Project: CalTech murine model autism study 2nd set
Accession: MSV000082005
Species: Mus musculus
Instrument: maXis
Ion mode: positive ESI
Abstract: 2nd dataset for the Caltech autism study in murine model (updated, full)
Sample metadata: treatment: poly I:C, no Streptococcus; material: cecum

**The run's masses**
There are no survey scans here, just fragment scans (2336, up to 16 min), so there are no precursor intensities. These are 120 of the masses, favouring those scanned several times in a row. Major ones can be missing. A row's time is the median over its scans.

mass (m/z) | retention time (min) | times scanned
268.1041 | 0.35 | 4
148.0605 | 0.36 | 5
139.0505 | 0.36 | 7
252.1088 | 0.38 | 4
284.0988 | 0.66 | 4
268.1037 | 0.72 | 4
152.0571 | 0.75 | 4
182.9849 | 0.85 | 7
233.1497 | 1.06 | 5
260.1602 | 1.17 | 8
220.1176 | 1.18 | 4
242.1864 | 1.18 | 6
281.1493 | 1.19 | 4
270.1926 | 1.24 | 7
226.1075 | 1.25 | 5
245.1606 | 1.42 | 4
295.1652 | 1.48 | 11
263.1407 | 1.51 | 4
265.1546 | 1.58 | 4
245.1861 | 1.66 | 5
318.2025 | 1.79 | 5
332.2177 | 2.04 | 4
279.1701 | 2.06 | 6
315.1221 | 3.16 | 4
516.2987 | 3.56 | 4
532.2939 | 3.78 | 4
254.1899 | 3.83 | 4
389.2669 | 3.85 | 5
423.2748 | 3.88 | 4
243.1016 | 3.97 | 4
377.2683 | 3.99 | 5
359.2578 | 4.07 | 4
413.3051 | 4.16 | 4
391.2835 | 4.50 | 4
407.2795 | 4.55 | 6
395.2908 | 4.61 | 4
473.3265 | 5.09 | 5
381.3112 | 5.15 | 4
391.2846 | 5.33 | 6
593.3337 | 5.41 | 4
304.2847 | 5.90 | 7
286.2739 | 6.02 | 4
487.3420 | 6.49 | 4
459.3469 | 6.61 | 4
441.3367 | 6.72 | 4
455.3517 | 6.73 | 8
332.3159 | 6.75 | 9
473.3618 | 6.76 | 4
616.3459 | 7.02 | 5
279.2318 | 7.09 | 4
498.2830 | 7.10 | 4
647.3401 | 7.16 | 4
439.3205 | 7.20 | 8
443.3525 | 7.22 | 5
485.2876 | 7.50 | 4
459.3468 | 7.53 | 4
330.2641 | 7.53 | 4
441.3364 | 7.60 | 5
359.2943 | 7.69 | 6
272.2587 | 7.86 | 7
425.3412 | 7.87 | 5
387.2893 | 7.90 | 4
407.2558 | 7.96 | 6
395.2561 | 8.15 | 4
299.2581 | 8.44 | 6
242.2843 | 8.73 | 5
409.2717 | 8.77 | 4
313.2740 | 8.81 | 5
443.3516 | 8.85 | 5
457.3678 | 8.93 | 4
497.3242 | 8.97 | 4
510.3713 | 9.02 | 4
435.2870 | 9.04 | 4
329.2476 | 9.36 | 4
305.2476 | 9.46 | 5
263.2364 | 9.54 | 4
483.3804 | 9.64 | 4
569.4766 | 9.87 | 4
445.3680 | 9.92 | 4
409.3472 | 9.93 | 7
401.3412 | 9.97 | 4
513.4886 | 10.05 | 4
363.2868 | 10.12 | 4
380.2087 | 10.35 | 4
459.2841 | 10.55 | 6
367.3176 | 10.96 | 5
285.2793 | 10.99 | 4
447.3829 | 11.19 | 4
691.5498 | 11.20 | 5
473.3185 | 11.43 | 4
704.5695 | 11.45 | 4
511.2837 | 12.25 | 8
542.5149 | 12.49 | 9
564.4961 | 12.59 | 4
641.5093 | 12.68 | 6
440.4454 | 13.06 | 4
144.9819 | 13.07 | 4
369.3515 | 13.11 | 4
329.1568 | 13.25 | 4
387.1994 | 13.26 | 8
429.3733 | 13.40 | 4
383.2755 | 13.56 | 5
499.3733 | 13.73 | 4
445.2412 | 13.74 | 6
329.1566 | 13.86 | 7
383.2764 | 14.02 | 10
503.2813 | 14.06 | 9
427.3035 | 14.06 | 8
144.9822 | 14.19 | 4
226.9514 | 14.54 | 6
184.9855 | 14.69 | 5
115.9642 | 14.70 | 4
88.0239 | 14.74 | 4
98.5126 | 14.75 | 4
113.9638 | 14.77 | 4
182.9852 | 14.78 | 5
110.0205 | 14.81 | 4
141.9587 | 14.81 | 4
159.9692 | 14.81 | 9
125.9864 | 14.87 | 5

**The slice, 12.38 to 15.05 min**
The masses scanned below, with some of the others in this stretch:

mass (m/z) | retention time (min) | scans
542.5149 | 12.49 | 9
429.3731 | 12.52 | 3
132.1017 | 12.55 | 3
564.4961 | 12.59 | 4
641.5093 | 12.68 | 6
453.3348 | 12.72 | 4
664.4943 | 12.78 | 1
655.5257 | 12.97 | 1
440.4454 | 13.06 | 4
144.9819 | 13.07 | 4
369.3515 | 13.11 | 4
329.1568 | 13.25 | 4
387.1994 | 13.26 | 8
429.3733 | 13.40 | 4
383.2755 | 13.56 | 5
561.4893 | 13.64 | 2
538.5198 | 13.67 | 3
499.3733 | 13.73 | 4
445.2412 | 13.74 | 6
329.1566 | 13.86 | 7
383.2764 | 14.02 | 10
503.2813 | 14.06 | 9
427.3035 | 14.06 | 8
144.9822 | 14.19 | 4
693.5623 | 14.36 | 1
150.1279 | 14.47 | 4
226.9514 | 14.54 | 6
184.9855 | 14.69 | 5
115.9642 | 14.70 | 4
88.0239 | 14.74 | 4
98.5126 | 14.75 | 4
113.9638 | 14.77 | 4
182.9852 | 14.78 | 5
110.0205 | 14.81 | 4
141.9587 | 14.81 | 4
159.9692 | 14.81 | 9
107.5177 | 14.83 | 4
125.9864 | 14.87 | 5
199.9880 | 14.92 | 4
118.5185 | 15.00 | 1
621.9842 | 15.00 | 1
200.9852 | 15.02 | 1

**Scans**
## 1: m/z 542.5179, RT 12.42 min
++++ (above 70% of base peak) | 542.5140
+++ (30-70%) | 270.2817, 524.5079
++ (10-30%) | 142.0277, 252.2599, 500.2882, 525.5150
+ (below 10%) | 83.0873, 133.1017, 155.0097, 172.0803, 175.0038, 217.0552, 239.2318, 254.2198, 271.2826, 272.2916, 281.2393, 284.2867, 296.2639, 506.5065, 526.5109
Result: Neutral losses: H2O to 524.5079. Small ions: 133.1017 C10H13+.

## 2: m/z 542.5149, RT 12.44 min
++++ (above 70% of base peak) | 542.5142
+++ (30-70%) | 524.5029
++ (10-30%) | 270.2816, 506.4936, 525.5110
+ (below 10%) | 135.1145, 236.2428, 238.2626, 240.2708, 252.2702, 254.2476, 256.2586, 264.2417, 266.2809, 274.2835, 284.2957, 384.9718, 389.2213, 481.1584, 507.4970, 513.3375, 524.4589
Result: Likely formula C33H67NO4 ([M+H]+, ion C33H68NO4+).

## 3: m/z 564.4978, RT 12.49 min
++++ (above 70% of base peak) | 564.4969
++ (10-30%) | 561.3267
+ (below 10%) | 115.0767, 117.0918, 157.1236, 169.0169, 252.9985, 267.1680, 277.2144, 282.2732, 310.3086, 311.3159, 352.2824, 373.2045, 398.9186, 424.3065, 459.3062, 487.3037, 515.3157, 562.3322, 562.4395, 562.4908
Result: Ion formula C33H67NNaO4+; adduct and structure open. This ion alone may not settle the call.

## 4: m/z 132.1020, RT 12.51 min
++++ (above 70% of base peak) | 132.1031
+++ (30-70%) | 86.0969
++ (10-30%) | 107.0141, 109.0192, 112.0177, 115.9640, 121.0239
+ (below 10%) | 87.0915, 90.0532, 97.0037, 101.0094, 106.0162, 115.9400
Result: Likely formula C6H13NO2 ([M+H]+, ion C6H14NO2+).

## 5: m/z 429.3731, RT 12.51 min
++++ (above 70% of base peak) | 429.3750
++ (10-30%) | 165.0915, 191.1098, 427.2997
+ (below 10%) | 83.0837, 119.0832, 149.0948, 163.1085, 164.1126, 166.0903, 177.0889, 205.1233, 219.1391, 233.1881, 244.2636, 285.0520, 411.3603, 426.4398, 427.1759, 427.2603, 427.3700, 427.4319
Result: Ion formula probably C29H49O2+.

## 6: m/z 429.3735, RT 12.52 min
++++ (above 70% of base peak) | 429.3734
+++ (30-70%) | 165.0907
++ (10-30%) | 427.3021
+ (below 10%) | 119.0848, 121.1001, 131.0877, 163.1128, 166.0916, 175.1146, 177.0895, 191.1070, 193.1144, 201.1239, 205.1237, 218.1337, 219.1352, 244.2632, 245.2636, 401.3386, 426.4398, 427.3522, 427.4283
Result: Ion formula C29H49O2+; adduct and structure open. This scan alone may not settle the call.

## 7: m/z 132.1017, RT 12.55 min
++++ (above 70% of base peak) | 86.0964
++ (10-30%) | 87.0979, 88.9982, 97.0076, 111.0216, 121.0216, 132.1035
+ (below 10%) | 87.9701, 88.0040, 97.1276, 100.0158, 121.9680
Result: Tentatively Leucine, CC(C)CC(N)C(=O)O or a related isomer (C6H13NO2, [M+H]+). Confidence 0.64. Class: Carboxylic acids and derivatives. This scan alone may not settle the call.
Peak assignments: 86.0964 C5H12N+ (loss of CH2O2); 132.1035 precursor

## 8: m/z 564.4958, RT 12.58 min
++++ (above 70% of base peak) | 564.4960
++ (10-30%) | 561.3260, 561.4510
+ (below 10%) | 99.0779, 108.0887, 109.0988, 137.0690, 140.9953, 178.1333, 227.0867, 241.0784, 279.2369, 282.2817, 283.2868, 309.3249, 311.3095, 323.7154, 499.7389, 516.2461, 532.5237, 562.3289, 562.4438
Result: Ion formula C33H67NNaO4+; adduct and structure open. This ion alone may not settle the call.

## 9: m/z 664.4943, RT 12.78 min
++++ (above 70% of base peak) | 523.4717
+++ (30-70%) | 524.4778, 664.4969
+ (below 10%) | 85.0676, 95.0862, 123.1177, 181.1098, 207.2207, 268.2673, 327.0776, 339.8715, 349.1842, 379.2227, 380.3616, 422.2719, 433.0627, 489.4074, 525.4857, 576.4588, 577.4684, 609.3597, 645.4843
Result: Ion formula C35H71NO8P+; adduct and structure open. Confidence 1.00. Class: Glycerophospholipids.
Peak assignments: 95.0862 C7H11+; 123.1177 C9H15+; 489.4074 C28H58O4P+; 523.4717 C33H63O4+; 525.4857 C33H65O4+; 664.4969 precursor

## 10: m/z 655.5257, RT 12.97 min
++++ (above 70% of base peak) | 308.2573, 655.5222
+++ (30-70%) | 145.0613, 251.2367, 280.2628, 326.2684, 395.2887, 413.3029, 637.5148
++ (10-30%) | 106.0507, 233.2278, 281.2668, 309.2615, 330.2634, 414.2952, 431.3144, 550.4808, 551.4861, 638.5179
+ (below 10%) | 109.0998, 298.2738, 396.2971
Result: Likely formula C37H70N2O7 ([M+H]+, ion C37H71N2O7+). Confidence 0.97. Class: Carboxylic acids and derivatives.
Possible structures for C37H70N2O7 [M+H]+ (probability): CC(C)CCCCCCCCCCCC(=O)OC(CCCCCCCCCCCC(C)C)CC(=O)NCC(=O)NC(CO)C(=O)O (45%); NAGlySer 15:0/17:0, CCCCCCCCCCCCCCC(=O)OC(CCCCCCCC)CCCCCCCC(=O)NCC(=O)NC(CO)C(=O)O (7%); other (48%)
Peak assignments: 106.0507 C3H8NO3+; 145.0613 C5H9N2O3+; 251.2367 C17H31O+; 280.2628 C18H34NO+; 298.2738 C18H36NO2+; 308.2573 C19H34NO2+; 326.2684 C19H36NO3+; 330.2634 C18H36NO4+; 396.2971 C19H42NO7+; 413.3029 C22H41N2O5+; 637.5148 C37H69N2O6+ (loss of H2O); 655.5222 precursor

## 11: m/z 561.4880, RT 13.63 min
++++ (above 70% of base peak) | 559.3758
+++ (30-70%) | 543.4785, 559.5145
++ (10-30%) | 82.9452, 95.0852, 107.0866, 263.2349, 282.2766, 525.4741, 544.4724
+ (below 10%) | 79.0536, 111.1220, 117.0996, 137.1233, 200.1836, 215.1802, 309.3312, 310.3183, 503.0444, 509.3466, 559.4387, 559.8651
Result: Ion formula probably C36H65O4+.

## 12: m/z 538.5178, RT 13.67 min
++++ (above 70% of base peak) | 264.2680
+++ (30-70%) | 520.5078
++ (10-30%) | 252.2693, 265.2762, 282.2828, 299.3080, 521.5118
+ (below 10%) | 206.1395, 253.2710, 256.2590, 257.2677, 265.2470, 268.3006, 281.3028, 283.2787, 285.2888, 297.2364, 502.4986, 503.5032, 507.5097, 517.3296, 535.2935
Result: A weak lead: Cer 34:1;O2, C34H67NO3, [M+H]+. This scan alone may not settle the call. Confidence 0.59.
Peak assignments: 252.2693 C17H34N+; 264.2680 C18H34N+; 502.4986 C34H64NO+ (loss of 2 H2O); 520.5078 C34H66NO2+ (loss of H2O)

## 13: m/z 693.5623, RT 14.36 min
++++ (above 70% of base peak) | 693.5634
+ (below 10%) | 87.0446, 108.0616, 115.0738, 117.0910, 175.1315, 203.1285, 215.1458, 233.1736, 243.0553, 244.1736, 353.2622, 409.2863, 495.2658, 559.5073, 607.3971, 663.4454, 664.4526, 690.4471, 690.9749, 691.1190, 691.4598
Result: Small ions: 117.0910 C6H13O2+, 87.0446 C4H7O2+.

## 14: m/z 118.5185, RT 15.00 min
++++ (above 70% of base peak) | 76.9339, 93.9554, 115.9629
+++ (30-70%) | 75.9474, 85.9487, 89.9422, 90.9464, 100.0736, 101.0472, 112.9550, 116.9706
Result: Reads as inorganic or metal-containing ion. Confidence 0.65.

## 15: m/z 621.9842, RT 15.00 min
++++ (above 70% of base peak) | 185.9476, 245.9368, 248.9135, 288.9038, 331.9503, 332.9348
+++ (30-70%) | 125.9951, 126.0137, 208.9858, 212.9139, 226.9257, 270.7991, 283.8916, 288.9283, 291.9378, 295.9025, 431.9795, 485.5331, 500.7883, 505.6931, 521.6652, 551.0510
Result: Reads as inorganic or metal-containing ion. Confidence 0.65.

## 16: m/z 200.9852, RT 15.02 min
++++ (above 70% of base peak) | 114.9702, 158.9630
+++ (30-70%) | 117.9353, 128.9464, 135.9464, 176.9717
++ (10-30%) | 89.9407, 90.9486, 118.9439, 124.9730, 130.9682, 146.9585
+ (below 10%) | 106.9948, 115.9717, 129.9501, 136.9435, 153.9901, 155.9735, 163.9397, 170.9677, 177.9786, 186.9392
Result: Reads as inorganic or metal-containing ion. Confidence 0.65.

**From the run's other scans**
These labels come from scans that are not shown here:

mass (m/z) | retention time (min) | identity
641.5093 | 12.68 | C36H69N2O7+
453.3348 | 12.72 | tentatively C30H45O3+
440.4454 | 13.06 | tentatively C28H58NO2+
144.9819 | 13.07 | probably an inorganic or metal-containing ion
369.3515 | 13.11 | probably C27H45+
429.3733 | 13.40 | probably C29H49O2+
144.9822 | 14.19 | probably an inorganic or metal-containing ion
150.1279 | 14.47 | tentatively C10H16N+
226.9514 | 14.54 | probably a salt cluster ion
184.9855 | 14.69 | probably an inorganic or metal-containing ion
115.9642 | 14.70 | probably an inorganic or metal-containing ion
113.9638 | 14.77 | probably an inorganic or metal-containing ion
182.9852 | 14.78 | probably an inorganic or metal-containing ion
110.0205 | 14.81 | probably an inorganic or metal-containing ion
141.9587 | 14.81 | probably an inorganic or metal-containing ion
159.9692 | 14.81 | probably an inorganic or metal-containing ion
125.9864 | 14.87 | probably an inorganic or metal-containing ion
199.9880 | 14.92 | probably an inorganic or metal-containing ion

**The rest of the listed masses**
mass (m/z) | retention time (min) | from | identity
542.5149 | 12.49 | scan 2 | probably C33H67NO4 [M+H]+
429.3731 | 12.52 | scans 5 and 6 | tentatively C29H49O2+
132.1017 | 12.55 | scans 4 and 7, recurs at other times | tentatively Leucine or an isomer, C6H13NO2 [M+H]+ (perhaps background, or a peak's tail)
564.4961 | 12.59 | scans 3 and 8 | probably C33H67NNaO4+
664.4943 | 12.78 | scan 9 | C35H71NO8P+
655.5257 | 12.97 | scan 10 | probably C37H70N2O7 [M+H]+
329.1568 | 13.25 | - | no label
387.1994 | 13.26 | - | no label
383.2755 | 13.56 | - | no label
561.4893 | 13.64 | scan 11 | tentatively C36H65O4+
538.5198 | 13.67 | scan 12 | tentatively Cer 34:1;O2, C34H67NO3 [M+H]+
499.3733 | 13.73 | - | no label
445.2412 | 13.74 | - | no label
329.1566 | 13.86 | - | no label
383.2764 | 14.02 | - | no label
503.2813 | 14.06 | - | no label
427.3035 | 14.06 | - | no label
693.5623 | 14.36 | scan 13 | no label
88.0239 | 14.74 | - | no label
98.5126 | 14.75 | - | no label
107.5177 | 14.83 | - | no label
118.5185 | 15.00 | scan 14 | probably an inorganic or metal-containing ion
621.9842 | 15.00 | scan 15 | probably an inorganic or metal-containing ion
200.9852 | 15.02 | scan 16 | probably an inorganic or metal-containing ion